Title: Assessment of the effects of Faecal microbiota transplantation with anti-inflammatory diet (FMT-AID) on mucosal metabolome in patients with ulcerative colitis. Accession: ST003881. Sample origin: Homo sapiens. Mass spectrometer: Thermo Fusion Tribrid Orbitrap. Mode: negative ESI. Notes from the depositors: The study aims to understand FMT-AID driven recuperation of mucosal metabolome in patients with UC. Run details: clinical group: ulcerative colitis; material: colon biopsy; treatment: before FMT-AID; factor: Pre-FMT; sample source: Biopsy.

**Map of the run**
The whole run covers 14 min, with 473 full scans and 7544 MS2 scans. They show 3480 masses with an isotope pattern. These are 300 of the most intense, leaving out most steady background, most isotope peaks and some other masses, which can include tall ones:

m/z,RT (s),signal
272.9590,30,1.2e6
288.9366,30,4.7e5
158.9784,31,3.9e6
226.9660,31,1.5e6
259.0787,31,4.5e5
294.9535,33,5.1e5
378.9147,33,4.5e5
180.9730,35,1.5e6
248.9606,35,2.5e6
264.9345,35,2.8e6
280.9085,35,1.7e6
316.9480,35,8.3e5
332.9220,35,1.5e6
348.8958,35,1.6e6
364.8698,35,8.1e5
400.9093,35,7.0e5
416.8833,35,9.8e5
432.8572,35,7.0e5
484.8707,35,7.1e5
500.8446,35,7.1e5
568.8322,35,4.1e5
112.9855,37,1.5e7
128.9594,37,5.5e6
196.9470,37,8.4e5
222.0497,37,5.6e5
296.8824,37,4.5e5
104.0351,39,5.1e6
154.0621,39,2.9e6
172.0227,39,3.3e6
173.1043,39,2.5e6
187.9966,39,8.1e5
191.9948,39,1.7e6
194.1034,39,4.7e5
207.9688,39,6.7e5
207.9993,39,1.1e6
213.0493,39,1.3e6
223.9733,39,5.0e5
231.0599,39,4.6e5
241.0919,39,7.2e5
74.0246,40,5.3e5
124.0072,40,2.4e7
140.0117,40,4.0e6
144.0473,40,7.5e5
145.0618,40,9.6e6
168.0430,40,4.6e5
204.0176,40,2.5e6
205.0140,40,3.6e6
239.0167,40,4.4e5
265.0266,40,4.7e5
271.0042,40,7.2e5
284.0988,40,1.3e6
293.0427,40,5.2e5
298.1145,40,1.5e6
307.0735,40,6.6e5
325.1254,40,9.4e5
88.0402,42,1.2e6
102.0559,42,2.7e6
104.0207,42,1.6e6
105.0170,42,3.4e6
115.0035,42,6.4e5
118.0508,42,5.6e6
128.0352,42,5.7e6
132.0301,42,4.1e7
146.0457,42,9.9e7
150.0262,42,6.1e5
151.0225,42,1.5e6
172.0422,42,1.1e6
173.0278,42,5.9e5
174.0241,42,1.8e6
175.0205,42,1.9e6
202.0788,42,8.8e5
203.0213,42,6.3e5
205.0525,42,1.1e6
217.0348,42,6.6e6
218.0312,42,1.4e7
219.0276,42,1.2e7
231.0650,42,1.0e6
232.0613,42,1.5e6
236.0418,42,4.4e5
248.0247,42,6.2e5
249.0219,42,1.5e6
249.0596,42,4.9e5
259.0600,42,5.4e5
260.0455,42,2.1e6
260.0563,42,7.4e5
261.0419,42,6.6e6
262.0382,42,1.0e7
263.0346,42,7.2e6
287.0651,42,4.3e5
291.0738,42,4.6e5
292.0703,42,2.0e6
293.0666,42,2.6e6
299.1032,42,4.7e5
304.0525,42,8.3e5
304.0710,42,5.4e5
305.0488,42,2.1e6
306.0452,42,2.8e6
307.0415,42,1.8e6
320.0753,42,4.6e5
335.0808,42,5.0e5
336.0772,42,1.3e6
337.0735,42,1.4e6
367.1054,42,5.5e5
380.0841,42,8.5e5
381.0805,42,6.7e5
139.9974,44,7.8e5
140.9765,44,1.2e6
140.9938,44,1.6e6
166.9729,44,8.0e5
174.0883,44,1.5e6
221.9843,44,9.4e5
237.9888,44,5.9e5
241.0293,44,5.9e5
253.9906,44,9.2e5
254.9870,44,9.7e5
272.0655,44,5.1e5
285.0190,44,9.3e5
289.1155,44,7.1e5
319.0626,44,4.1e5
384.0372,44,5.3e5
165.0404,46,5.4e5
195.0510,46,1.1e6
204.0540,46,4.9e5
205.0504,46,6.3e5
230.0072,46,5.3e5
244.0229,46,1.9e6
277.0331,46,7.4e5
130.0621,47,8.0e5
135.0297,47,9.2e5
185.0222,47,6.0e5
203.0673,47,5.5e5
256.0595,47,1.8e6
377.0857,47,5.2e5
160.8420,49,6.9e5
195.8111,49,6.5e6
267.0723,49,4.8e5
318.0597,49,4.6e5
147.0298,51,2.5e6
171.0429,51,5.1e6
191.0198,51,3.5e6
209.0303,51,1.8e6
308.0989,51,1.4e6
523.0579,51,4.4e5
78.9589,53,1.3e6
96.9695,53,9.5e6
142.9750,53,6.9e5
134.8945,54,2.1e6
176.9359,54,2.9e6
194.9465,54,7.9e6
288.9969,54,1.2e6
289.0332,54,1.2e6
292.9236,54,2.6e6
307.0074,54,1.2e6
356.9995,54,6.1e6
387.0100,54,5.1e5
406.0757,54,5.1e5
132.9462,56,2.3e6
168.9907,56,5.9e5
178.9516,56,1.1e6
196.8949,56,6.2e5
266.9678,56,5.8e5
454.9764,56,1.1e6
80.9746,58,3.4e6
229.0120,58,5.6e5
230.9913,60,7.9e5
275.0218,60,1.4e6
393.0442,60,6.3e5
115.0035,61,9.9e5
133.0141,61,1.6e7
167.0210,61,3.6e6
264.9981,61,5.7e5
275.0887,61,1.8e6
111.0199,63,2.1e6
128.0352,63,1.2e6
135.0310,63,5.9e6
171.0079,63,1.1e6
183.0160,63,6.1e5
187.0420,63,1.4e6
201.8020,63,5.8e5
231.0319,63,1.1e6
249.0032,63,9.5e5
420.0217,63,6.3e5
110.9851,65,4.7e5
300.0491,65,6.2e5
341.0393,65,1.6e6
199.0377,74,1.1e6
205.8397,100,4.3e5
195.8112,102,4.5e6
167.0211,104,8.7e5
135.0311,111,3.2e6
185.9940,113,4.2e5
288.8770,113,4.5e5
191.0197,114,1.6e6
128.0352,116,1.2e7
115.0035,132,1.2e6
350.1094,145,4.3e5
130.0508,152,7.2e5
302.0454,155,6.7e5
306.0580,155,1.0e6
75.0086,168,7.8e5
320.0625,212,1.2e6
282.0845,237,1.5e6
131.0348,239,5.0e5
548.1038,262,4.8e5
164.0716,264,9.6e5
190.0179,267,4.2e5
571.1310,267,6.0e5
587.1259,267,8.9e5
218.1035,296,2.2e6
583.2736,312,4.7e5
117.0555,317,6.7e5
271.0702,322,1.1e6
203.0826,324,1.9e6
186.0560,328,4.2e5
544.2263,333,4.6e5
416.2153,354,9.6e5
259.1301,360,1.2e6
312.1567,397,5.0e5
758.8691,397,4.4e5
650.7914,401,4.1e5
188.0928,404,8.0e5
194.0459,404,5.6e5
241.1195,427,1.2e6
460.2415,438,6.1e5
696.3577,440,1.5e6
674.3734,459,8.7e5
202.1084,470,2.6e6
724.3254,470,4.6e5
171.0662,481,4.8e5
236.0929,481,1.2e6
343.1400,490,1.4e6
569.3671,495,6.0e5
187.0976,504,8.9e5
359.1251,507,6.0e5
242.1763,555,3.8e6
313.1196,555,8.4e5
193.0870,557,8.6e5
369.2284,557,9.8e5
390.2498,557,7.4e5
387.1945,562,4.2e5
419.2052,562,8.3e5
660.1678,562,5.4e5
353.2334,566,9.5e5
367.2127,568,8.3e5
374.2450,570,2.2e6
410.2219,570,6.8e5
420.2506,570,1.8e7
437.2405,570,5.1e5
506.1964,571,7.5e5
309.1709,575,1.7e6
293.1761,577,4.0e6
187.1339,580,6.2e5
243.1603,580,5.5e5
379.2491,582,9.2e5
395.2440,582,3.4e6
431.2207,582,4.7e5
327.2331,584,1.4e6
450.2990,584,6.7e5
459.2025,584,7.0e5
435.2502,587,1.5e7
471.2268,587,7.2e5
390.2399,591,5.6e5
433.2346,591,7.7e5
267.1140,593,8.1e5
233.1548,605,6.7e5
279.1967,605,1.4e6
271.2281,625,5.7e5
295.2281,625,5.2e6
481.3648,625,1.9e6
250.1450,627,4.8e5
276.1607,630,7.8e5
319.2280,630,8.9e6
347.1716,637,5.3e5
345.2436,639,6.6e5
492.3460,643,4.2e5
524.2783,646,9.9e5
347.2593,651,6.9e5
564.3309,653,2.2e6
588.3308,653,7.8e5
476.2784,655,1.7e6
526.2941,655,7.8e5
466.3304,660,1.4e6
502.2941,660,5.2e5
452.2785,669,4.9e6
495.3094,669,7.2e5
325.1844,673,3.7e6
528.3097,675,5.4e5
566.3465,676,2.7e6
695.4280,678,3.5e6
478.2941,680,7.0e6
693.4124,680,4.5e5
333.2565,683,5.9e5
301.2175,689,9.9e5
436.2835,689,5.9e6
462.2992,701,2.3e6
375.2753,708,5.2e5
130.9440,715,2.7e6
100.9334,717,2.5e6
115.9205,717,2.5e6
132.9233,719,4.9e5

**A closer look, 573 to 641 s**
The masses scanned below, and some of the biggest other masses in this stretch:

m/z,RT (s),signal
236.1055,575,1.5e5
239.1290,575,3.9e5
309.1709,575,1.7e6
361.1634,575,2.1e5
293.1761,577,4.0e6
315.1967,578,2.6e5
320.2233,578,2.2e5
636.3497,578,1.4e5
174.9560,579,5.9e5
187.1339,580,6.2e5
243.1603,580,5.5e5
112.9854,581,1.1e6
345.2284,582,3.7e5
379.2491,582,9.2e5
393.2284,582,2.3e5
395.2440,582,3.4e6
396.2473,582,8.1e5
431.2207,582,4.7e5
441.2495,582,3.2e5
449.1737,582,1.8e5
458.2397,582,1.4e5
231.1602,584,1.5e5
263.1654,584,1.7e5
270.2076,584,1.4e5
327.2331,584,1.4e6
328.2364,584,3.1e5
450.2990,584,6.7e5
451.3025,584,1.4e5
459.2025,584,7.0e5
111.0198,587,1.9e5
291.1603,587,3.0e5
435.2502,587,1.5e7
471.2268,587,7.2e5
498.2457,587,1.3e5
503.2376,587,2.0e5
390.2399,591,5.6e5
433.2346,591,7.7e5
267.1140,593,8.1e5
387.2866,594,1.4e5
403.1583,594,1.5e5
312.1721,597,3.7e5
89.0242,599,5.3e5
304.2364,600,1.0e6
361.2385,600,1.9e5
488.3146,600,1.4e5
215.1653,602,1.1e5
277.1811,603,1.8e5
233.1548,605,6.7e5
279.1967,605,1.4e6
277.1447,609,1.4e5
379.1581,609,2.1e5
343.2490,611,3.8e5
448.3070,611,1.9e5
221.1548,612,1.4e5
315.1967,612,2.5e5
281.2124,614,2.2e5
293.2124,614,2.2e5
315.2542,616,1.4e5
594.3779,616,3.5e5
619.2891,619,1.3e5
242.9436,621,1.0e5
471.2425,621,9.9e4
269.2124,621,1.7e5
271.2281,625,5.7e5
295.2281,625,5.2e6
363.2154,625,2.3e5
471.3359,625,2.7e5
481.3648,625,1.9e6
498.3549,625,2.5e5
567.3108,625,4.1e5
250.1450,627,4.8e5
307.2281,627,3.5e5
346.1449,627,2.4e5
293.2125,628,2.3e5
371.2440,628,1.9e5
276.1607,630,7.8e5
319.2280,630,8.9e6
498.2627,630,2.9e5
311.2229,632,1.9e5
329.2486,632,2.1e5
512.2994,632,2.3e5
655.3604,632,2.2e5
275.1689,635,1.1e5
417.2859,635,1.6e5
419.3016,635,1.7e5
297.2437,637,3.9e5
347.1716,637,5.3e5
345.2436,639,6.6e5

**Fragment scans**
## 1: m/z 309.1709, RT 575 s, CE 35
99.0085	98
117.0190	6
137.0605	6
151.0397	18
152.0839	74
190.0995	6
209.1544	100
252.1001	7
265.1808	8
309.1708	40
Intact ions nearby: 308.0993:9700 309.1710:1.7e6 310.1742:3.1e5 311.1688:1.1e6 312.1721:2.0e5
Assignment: Ion formula C17H25O5-; adduct and structure open.
Peak assignments:
  309.1708 C17H25O5- (precursor)
  265.1808 C16H25O3-
  209.1544 C13H21O2-
  152.0839 C9H12O2-•
  151.0397 C8H7O3-
  137.0605 C8H9O2-
  117.0190 C4H5O4-
  99.0085 C4H3O3-

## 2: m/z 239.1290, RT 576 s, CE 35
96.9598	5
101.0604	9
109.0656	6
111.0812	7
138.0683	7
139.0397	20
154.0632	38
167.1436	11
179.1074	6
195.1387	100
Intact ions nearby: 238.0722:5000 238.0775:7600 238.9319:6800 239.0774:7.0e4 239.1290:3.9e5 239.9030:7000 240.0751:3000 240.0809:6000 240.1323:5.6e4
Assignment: C13H19O4-; most likely C13H20O4 as [M-H]-. No structure assigned.
Structure candidates for C13H20O4 [M-H]-, most likely first:
  7% CC(C)CC(=O)C1=C(O)C(CC(C)C)OC1=O
  7% CC(C)(C)C(=O)C1(O)OC(=O)C=C1C(C)(C)C (in silico)
  86% other
Peak assignments:
  195.1387 C12H19O2-
  179.1074 C11H15O2-
  167.1436 C11H19O-
  154.0632 C8H10O3-•
  139.0397 C7H7O3-
  111.0812 C7H11O-
  109.0656 C7H9O-
  101.0604 C5H9O2-

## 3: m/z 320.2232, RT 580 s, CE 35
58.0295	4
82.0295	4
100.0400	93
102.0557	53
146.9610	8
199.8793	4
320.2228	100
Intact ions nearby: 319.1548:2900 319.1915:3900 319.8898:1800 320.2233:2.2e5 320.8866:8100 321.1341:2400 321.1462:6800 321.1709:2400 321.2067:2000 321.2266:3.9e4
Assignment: C19H30NO3-; most likely C19H31NO3 as [M-H]-. No structure assigned. Likely class: Benzene and substituted derivatives.
Structure candidates for C19H31NO3 [M-H]-, most likely first:
  49% CC(C)(C)c1cc(CCC(=O)NCCO)cc(C(C)(C)C)c1O
  51% other
Peak assignments:
  320.2228 C19H30NO3- (precursor)
  102.0557 C4H8NO2-
  100.0400 C4H6NO2-
  82.0295 C4H4NO-
  58.0295 C2H4NO-

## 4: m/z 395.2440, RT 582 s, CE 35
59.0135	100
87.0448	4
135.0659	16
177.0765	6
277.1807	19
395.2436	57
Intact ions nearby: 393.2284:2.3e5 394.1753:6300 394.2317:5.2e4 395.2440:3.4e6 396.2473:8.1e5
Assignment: Ion formula C22H35O6-; adduct and structure open.
Peak assignments:
  395.2436 C22H35O6- (precursor)
  277.1807 C17H25O3-
  177.0765 C7H13O5-
  135.0659 C5H11O4-
  87.0448 C4H7O2-
  59.0135 C2H3O2-

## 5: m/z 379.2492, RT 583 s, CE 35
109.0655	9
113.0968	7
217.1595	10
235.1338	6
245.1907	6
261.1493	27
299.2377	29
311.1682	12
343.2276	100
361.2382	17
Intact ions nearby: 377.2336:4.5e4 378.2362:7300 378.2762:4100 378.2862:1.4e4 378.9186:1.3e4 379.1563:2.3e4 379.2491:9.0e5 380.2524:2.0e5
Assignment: Level 2: 1a,1b-dihomo-PGE2 (LMFA03010155) | C22H36O5 | [M-H]- | C(CC=CCC1C(=O)CC(O)C1C=CC(O)CCCCC)CCCC(=O)O. Class: Fatty Acyls.
Peak assignments:
  361.2382 C22H33O4-
  343.2276 C22H31O3-
  299.2377 C21H31O-
  261.1493 C16H21O3-
  245.1907 C17H25O-
  235.1338 C14H19O3-
  217.1595 C15H21O-
  113.0968 C7H13O-
  109.0655 C7H9O-

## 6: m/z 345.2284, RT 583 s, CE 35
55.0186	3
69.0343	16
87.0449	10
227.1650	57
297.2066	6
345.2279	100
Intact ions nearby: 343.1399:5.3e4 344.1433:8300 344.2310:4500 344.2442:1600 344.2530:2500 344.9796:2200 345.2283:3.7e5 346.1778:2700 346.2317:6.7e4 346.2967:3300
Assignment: C18H33O6-; most likely C18H34O6 as [M-H]-. No structure assigned.
Structure candidates for C18H34O6 [M-H]-, most likely first:
  15% OCC1COC(CCCCCCCCC2OCC(CO)CO2)OC1
  85% other
Peak assignments:
  345.2279 C18H33O6- (precursor)
  297.2066 C17H29O4-
  227.1650 C13H23O3-
  87.0449 C4H7O2-
  69.0343 C4H5O-
  55.0186 C3H3O-

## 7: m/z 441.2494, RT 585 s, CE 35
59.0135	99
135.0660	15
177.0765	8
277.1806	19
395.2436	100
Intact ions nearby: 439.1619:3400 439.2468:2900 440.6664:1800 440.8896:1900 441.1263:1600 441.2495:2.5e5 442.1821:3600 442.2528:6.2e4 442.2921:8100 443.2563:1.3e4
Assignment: Elutes with scan 4, and the two masses fit one molecule, C22H36O6, as [M-H]- there and [M+HCOO]- here. That would make the ion C23H37O8-.
Peak assignments:
  395.2436 C22H35O6-
  277.1806 C17H25O3-
  177.0765 C7H13O5-
  135.0660 C5H11O4-
  59.0135 C2H3O2-

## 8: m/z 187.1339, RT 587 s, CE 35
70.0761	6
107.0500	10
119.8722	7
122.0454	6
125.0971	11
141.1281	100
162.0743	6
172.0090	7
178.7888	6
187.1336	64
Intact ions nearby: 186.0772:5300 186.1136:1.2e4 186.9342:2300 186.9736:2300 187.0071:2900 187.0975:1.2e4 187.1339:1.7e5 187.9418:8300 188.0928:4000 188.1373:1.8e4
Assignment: Ion formula C10H19O3-; adduct and structure open. This scan alone may not settle the call.
Peak assignments:
  187.1336 C10H19O3- (precursor)
  141.1281 C9H17O-
  125.0971 C8H13O-
  107.0500 C7H7O-

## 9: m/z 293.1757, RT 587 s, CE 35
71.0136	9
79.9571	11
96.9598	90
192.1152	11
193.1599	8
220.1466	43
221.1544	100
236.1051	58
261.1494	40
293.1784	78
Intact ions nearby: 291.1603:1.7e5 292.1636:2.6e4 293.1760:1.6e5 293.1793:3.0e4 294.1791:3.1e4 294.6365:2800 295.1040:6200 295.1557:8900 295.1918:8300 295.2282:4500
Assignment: Neutral losses: CH4O to 261.1494. No formula scored well. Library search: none.

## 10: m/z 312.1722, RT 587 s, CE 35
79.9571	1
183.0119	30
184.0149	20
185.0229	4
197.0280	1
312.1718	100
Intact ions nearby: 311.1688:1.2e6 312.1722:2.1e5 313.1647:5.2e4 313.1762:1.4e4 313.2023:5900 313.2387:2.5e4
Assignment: C17H27O3S-; most likely C17H28O3S as [M-H]-. No structure assigned. Likely class: Benzene and substituted derivatives. The selected precursor is its M+1 isotope peak.

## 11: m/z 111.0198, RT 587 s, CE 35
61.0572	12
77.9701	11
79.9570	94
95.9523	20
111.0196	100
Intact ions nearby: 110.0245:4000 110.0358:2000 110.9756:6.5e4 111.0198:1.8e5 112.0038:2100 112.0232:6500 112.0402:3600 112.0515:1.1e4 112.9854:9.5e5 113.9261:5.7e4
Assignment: Likely inorganic or metal-containing ion.

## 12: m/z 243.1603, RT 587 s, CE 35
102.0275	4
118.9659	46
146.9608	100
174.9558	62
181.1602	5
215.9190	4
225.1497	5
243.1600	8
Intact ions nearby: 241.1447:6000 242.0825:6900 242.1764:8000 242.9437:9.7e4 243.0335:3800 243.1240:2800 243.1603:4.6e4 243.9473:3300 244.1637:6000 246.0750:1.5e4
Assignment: Ion formula C13H23O4-; adduct and structure open. This scan alone may not settle the call. Much of the strong signal is not assigned to this ion. The spectrum may be mixed.

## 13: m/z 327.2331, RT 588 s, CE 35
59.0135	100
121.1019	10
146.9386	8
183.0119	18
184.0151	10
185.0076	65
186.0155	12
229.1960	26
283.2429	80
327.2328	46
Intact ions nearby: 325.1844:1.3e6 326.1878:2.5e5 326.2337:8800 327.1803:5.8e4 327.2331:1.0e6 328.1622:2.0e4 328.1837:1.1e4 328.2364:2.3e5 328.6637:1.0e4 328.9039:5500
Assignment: C22H31O2-; most likely C22H32O2 as [M-H]-. No structure assigned. Likely class: Fatty Acyls.
Peak assignments:
  327.2328 C22H31O2- (precursor)
  283.2429 C21H31-
  229.1960 C17H25-
  121.1019 C9H13-
  59.0135 C2H3O2-

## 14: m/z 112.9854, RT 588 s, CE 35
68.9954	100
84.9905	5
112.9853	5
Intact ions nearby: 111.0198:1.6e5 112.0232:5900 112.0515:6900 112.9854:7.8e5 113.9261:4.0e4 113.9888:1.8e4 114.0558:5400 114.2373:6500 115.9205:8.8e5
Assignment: Tentatively Trifluoroacetic acid, O=C(O)C(F)(F)F or a related isomer (C2HF3O2, [M-H]-). Likely class: Carboxylic acids and derivatives.
Structure candidates for C2HF3O2 [M-H]-, most likely first:
  48% Trifluoroacetic acid, O=C(O)C(F)(F)F
  52% other
Peak assignments:
  112.9853 C2F3O2- (precursor)
  84.9905 CF3O-
  68.9954 CF3-

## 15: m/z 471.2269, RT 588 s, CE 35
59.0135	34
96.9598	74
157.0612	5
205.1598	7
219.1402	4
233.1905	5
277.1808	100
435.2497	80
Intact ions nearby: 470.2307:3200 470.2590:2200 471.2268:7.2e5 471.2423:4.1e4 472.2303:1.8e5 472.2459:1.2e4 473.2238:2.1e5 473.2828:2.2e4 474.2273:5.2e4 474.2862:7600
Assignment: C23H36ClN2O6-; most likely C23H36N2O6 as [M+Cl]-. No structure assigned. Likely class: Carboxylic acids and derivatives.
Structure candidates for C23H36N2O6 [M+Cl]-, most likely first:
  21% CC(C)(C)c1cc(CCC(=O)OCCNC(=O)C(=O)NCCO)cc(C(C)(C)C)c1O (in silico)
  79% other
Peak assignments:
  435.2497 C23H35N2O6-
  277.1808 C17H25O3-
  233.1905 C16H25O-
  205.1598 C14H21O-
  157.0612 C6H9N2O3-
  59.0135 C2H3O2-

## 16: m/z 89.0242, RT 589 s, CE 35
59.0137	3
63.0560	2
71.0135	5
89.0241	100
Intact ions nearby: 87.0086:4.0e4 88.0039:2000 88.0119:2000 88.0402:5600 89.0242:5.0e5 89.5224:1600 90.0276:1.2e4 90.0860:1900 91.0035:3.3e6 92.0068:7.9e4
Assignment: Best ion formula, uncertain: C3H5O3-.
Structure candidates for C3H6O3 [M-H]-, most likely first:
  12% 2-(hydroxymethyl)oxiran-2-ol, OCC1(O)CO1
  3% Glyceraldehyde, O=CC(O)CO
  85% other
Peak assignments:
  89.0241 C3H5O3- (precursor)
  71.0135 C3H3O2-
  59.0137 C2H3O2-

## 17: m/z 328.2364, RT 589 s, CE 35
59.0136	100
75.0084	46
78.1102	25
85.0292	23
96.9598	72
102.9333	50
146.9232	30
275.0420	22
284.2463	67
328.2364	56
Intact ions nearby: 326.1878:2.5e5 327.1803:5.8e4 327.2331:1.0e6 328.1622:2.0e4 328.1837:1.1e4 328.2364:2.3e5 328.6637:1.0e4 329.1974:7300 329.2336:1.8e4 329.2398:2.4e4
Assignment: Ion formula C22H31O2-; adduct and structure open. The selected precursor is its M+1 isotope peak.

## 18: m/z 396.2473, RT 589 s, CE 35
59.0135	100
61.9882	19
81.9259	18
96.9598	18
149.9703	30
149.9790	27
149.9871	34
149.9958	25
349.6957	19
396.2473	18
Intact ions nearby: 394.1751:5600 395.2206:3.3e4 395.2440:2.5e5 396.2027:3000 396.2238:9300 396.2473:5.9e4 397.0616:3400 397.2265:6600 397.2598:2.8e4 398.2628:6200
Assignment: Ion formula C22H35O6-; adduct and structure open. The selected precursor is its M+1 isotope peak.

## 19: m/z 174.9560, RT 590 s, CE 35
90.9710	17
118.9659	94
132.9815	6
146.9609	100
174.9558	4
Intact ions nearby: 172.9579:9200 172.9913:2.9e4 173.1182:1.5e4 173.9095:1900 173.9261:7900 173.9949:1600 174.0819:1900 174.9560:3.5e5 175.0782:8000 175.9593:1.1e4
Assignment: Probably not a sample metabolite as such: calcium adduct ion, CaC3H3O6-.

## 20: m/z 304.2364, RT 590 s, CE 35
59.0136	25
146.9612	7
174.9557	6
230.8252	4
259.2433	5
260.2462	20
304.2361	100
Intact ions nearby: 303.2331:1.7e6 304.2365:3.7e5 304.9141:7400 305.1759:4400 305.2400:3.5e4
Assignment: Ion formula C20H31O2-; adduct and structure open. The selected precursor is its M+1 isotope peak.

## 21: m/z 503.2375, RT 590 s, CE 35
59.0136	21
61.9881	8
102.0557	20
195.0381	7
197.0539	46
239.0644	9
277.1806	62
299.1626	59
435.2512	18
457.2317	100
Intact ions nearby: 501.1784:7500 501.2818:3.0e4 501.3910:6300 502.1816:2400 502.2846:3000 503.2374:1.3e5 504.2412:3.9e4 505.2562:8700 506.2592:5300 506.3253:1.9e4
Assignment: Comes out with scan 15, and the two masses fit one molecule, C23H36N2O6, as [M+Cl]- there and [M-H+HCOONa]- here. So this ion is probably C24H36N2NaO8-.
Peak assignments:
  457.2317 C23H34N2NaO6-
  299.1626 C17H24NaO3-
  277.1806 C17H25O3-
  239.0644 C8H12N2NaO5-
  197.0539 C6H10N2NaO4-
  195.0381 C6H8N2NaO4-
  102.0557 C4H8NO2-
  59.0136 C2H3O2-

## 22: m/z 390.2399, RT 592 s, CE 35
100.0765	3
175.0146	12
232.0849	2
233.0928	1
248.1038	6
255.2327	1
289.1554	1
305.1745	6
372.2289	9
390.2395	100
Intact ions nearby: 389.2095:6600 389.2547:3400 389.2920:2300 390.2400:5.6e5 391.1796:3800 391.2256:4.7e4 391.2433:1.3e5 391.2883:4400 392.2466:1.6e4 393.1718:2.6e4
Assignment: C21H32N3O4-; most likely C21H33N3O4 as [M-H]-. No structure assigned.
Structure candidates for C21H33N3O4 [M-H]-, most likely first:
  14% CC(C)(C)C(=O)Nc1cc(NC(=O)C(C)(C)C)c(O)c(NC(=O)C(C)(C)C)c1 (in silico)
  6% CC(C)(C)NC(=O)c1cc(NC(=O)C(C)(C)C)c(O)c(NC(=O)C(C)(C)C)c1
  3% CC(C)(C)NC(=O)c1cc(NC(=O)C(C)(C)C)cc(NC(=O)C(C)(C)C)c1O
  77% other
Peak assignments:
  390.2395 C21H32N3O4- (precursor)
  372.2289 C21H30N3O3-
  305.1745 C18H25O4-
  289.1554 C16H21N2O3-
  248.1038 C12H14N3O3-
  233.0928 C12H13N2O3-
  232.0849 C12H12N2O3-•
  100.0765 C5H10NO-

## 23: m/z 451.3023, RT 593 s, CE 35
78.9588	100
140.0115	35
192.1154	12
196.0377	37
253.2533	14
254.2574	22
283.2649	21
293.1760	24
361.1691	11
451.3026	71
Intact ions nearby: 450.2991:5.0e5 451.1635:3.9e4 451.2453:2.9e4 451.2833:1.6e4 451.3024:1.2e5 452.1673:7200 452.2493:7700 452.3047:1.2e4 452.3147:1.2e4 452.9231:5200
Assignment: Ion formula C22H45NO6P-; adduct and structure open. The selected precursor is its M+1 isotope peak.

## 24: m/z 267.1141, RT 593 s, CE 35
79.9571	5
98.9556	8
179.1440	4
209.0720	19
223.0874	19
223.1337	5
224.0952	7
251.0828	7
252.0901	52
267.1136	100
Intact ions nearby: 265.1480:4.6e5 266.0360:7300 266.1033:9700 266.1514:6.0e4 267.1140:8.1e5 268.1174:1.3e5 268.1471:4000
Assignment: C16H15N2O2-; most likely C16H16N2O2 as [M-H]-. No structure assigned.
Structure candidates for C16H16N2O2 [M-H]-, most likely first:
  24% CC1=CC(C)=NC1=C1C(=O)C(c2[nH]c(C)cc2C)C1=O
  14% CC1=CC(C)N2C(=O)C3=C4C(C)=CC(C)N4C(=O)C3=C12
  4% C=C1C=C(C)c2cc3c(C)cc(O)nc3c(O)c2N1C
  58% other
Peak assignments:
  267.1136 C16H15N2O2- (precursor)
  252.0901 C15H12N2O2-•
  251.0828 C15H11N2O2-
  224.0952 C14H12N2O-•
  223.0874 C14H11N2O-
  209.0720 C13H9N2O-

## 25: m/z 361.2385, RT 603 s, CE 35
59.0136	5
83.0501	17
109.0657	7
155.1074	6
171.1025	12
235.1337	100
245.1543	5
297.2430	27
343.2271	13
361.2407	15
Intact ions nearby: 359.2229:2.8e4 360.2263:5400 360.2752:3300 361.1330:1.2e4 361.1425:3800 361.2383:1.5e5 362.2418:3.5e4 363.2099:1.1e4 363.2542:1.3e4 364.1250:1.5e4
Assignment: C22H33O4-; most likely C22H34O4 as [M-H]-. No structure assigned.
Structure candidates for C22H34O4 [M-H]-, most likely first:
  13% C=CC1CC(=O)C(CC=CCCCC(=O)O)C1C=CC(O)CCCCC
  4% O=C(O)CCCC=CCC1C2CCC(O2)C1C=CC(O)C1CCCCC1
  83% other
Peak assignments:
  361.2407 C22H33O4- (precursor)
  343.2271 C22H31O3-
  245.1543 C16H21O2-
  235.1337 C14H19O3-
  171.1025 C9H15O3-
  155.1074 C9H15O2-
  109.0657 C7H9O-
  83.0501 C5H7O-
  59.0136 C2H3O2-

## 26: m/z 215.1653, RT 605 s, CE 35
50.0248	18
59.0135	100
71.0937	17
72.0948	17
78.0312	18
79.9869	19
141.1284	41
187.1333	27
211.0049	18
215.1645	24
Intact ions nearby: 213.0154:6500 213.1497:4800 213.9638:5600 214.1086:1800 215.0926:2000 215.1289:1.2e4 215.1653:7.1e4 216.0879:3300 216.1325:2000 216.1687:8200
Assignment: Ion formula C12H23O3-; adduct and structure open.
Peak assignments:
  215.1645 C12H23O3- (precursor)
  187.1333 C10H19O3-
  141.1284 C9H17O-
  59.0135 C2H3O2-

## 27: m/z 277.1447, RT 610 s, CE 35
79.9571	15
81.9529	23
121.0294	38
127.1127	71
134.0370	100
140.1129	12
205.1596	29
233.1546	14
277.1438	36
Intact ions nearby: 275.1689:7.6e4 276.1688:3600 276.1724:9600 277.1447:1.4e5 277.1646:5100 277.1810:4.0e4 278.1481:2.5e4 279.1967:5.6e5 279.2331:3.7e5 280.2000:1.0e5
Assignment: C16H21O4-; most likely C16H22O4 as [M-H]-. No structure assigned. Likely class: Benzene and substituted derivatives.
Structure candidates for C16H22O4 [M-H]-, most likely first:
  21% Octyl hydrogen phthalate, CCCCCCCCOC(=O)c1ccccc1C(=O)O
  16% MEHP, CCCCC(CC)COC(=O)c1ccccc1C(=O)O
  63% other
Peak assignments:
  277.1438 C16H21O4- (precursor)
  233.1546 C15H21O2-
  205.1596 C14H21O-
  134.0370 C8H6O2-•
  127.1127 C8H15O-
  121.0294 C7H5O2-

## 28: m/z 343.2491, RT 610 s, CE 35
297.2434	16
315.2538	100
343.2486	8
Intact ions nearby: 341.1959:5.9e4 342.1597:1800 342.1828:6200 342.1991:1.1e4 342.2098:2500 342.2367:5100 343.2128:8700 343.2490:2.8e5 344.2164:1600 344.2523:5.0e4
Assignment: Ion formula C19H35O5-; adduct and structure open. Likely class: Fatty Acyls.
Peak assignments:
  343.2486 C19H35O5- (precursor)
  315.2538 C18H35O4-
  297.2434 C18H33O3-

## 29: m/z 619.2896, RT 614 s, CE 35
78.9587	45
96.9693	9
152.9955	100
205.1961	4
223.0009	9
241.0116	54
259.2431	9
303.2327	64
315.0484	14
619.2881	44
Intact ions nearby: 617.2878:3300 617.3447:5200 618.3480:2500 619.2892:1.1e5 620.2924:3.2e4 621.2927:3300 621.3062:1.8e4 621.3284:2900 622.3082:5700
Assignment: Lipid: LPI 20:4 (C29H49O12P, [M-H]-).
Peak assignments:
  619.2881 C29H48O12P- (precursor)
  315.0484 C9H16O10P-
  303.2327 C20H31O2-
  259.2431 C19H31-
  241.0116 C6H10O8P-
  223.0009 C6H8O7P-
  205.1961 C15H25-
  152.9955 C3H6O5P-
  96.9693 H2O4P-
  78.9587 O3P-

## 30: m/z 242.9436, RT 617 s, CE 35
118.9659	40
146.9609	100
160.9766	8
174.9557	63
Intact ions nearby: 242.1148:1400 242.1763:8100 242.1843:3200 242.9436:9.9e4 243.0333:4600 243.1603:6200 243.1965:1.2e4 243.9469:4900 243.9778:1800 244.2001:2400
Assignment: Likely inorganic or metal-containing ion. This scan alone may not settle the call.

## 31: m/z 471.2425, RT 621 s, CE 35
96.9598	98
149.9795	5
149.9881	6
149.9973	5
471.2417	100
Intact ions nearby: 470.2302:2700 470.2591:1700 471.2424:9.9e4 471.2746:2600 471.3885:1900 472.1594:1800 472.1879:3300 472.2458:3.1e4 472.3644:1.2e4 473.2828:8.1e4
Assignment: C24H39O7S-; most likely C24H40O7S as [M-H]-. No structure assigned. Likely class: Steroids and steroid derivatives.
Structure candidates for C24H40O7S [M-H]-, most likely first:
  6% Ursodeoxycholic acid 3-sulfate, CC(CCC(=O)O)C1CCC2C3C(O)CC4CC(OS(=O)(=O)O)CCC4(C)C3CCC12C
  4% 3-Ketopetromyzonol sulfate, CC(CCCOS(=O)(=O)O)C1CCC2C3C(O)CC4CC(=O)CCC4(C)C3CC(O)C12C
  3% CC(CCC(=O)O)C1CCC2C3CCC4CC(OS(=O)(=O)O)CCC4(C)C3CC(O)C12C
  87% other
Peak assignments:
  471.2417 C24H39O7S- (precursor)
  96.9598 HO4S-

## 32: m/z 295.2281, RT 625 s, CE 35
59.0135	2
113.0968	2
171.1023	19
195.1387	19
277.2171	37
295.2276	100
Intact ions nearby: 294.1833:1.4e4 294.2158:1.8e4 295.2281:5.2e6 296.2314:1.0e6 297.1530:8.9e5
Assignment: Ion formula C18H31O3-; adduct and structure open. Likely class: Fatty Acyls.
Peak assignments:
  295.2276 C18H31O3- (precursor)
  277.2171 C18H29O2-
  195.1387 C12H19O2-
  171.1023 C9H15O3-
  113.0968 C7H13O-
  59.0135 C2H3O2-

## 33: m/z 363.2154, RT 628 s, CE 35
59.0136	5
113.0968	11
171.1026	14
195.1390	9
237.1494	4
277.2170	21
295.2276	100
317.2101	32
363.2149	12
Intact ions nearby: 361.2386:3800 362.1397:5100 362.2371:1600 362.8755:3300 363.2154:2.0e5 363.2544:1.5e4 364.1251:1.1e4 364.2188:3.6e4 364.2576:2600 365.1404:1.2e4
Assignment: Ion formula C19H32NaO5-; adduct and structure open. Likely class: Fatty Acyls. This ion alone may not settle the call.
Peak assignments:
  363.2149 C19H32NaO5- (precursor)
  317.2101 C18H30NaO3-
  295.2276 C18H31O3-
  277.2170 C18H29O2-
  237.1494 C14H21O3-
  195.1390 C12H19O2-
  171.1026 C9H15O3-
  113.0968 C7H13O-
  59.0136 C2H3O2-

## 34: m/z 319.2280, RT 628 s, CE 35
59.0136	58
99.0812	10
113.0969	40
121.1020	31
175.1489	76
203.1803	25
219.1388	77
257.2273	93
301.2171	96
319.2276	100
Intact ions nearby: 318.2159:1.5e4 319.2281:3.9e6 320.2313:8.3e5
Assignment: C20H32O3, seen as [M-H]-: FA 20:4;O. The places of the oxygens and of any double bond are not determined. Class: fatty acid.
Peak assignments:
  319.2276 C20H31O3- (precursor)
  301.2171 C20H29O2-
  257.2273 C19H29-
  219.1388 C14H19O2-
  203.1803 C15H23-
  175.1489 C13H19-
  121.1020 C9H13-
  113.0969 C7H13O-
  99.0812 C6H11O-
  59.0136 C2H3O2-

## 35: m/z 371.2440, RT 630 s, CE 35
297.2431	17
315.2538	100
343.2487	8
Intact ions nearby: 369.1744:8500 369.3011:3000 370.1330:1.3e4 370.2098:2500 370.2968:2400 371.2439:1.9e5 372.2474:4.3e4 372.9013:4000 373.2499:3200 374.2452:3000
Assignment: C20H35O6-; most likely C20H36O6 as [M-H]-. No structure assigned.
Peak assignments:
  343.2487 C19H35O5-
  315.2538 C18H35O4-
  297.2431 C18H33O3-

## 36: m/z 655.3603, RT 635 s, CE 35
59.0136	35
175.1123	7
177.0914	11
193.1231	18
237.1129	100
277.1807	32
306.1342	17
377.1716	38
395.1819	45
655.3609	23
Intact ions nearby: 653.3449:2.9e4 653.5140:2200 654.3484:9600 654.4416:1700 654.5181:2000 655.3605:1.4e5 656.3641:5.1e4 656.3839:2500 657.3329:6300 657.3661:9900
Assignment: Ion formula C36H51N2O9-; adduct and structure open. Likely class: Carboxylic acids and derivatives.
Peak assignments:
  655.3609 C36H51N2O9- (precursor)
  395.1819 C19H27N2O7-
  377.1716 C19H25N2O6-
  306.1342 C16H20NO5-
  277.1807 C17H25O3-
  237.1129 C13H17O4-
  193.1231 C12H17O2-
  177.0914 C11H13O2-
  175.1123 C12H15O-
  59.0136 C2H3O2-

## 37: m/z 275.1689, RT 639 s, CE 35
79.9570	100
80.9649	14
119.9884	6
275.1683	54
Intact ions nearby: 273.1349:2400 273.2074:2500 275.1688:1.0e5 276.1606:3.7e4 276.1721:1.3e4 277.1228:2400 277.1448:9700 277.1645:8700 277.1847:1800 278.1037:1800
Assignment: C14H27O3S-; most likely C14H28O3S as [M-H]-. No structure assigned. Likely class: Organic sulfonic acids and derivatives.
Structure candidates for C14H28O3S [M-H]-, most likely first:
  44% tetradec-1-ene-1-sulfonic acid, CCCCCCCCCCCCC=CS(=O)(=O)O
  56% other
Peak assignments:
  275.1683 C14H27O3S- (precursor)
  80.9649 HO3S-

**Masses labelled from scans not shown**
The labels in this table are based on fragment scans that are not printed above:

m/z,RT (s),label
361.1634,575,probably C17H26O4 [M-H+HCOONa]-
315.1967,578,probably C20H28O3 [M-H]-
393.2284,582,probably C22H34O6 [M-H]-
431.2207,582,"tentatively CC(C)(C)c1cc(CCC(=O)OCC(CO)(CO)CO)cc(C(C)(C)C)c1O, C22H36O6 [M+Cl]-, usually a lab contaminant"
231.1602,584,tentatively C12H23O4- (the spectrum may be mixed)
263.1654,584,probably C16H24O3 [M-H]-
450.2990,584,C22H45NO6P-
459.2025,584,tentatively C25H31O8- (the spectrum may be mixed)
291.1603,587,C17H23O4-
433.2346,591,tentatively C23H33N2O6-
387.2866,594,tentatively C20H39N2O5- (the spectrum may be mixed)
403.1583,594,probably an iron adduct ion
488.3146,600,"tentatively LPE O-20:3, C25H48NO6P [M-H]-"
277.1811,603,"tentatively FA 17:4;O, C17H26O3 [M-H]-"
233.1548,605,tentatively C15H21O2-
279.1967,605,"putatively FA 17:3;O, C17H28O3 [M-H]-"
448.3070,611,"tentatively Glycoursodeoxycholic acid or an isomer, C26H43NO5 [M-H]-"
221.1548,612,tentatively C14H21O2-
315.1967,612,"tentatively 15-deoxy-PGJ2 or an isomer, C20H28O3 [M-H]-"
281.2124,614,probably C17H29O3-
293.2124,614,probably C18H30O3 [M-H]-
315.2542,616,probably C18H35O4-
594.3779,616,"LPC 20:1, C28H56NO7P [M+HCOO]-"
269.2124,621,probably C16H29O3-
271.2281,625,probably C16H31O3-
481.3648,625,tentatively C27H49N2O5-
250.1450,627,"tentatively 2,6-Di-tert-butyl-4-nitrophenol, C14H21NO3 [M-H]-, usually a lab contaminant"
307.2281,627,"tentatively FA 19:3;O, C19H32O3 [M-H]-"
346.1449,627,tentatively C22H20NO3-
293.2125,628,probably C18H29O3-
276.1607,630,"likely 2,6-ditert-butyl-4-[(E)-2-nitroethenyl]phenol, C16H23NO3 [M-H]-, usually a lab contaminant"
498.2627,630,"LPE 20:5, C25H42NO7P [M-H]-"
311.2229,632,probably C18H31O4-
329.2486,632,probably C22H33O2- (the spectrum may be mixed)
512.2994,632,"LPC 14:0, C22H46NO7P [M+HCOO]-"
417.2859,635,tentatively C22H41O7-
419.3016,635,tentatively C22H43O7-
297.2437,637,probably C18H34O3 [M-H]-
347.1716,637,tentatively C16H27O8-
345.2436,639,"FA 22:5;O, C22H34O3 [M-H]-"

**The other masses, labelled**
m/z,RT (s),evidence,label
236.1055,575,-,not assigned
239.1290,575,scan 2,probably C13H20O4 [M-H]-
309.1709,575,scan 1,C17H25O5-
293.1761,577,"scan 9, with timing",probably [M-H]- of the molecule that gives 361.1634 (C17H26O4)
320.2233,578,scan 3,probably C19H31NO3 [M-H]-
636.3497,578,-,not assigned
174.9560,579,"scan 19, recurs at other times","probably a calcium adduct ion (perhaps background, or a peak's tail)"
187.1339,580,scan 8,probably C10H19O3-
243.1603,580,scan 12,probably C13H23O4- (the spectrum may be mixed)
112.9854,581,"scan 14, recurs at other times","tentatively Trifluoroacetic acid or an isomer, C2HF3O2 [M-H]-, usually a lab contaminant (perhaps background, or a peak's tail)"
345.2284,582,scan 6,probably C18H34O6 [M-H]-
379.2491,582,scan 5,"putatively 1a,1b-dihomo-PGE2 (LMFA03010155), C22H36O5 [M-H]-"
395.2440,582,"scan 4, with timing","probably [M-H]- of the molecule that gives 431.2207 (C22H36O6), usually a lab contaminant"
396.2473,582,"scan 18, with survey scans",probably an isotope peak of 395.2440
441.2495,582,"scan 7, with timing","probably [M+HCOO]- of the molecule that gives 431.2207 (C22H36O6), usually a lab contaminant"
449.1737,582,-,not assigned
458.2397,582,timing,"probably [M+NO3]- of the molecule that gives 431.2207 (C22H36O6), usually a lab contaminant"
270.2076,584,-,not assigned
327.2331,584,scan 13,probably C22H32O2 [M-H]-
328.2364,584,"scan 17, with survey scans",probably an isotope peak of 327.2331
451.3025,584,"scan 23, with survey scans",probably an isotope peak of 450.2990
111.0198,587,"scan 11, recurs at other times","probably an inorganic or metal-containing ion (perhaps background, or a peak's tail)"
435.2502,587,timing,probably [M-H]- of the molecule that gives 471.2268 (C23H36N2O6)
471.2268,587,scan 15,probably C23H36N2O6 [M+Cl]-
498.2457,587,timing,probably [M+NO3]- of the molecule that gives 471.2268 (C23H36N2O6)
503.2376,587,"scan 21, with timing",probably [M-H+HCOONa]- of the molecule that gives 471.2268 (C23H36N2O6)
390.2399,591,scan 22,probably C21H33N3O4 [M-H]-
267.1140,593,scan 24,probably C16H16N2O2 [M-H]-
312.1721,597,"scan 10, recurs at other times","perhaps an isotope peak of C17H27O3S- (perhaps background, or a peak's tail)"
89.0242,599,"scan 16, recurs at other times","tentatively C3H5O3- (perhaps background, or a peak's tail)"
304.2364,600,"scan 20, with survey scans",probably an isotope peak of 303.2331
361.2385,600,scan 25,probably C22H34O4 [M-H]-
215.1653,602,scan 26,C12H23O3-
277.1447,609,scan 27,probably C16H22O4 [M-H]-
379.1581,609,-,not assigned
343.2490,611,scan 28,C19H35O5-
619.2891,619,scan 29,"LPI 20:4, C29H49O12P [M-H]-"
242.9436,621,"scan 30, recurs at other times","probably an inorganic or metal-containing ion (perhaps background, or a peak's tail)"
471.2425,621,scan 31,probably C24H40O7S [M-H]-
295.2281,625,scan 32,C18H31O3-
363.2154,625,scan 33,probably C19H32NaO5-
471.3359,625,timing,probably [M+Cl]- of the molecule that gives 481.3648 (tentatively C26H48N2O3)
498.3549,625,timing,probably [M+NO3]- of the molecule that gives 481.3648 (tentatively C26H48N2O3)
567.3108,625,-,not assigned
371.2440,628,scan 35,probably C20H36O6 [M-H]-
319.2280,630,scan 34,"putatively FA 20:4;O, C20H32O3 [M-H]-"
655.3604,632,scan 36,C36H51N2O9-
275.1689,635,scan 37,probably C14H28O3S [M-H]-

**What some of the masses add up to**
- At 575 s, 2 masses probably come from one molecule, C17H26O4: 361.1634 [M-H+HCOONa]- and 293.1761 [M-H]-.
- At 582 s, 4 masses probably come from one molecule, tentatively CC(C)(C)c1cc(CCC(=O)OCC(CO)(CO)CO)cc(C(C)(C)C)c1O (C22H36O6), usually a lab contaminant: 431.2207 [M+Cl]-, 395.2440 [M-H]-, 441.2495 [M+HCOO]- and 458.2397 [M+NO3]-.
- At 587 s, 4 masses probably come from one molecule, C23H36N2O6: 471.2268 [M+Cl]-, 435.2502 [M-H]-, 498.2457 [M+NO3]- and 503.2376 [M-H+HCOONa]-.
- At 625 s, 3 masses probably come from one molecule, C26H48N2O3: 481.3648 [M+HCOO]-, 471.3359 [M+Cl]- and 498.3549 [M+NO3]-.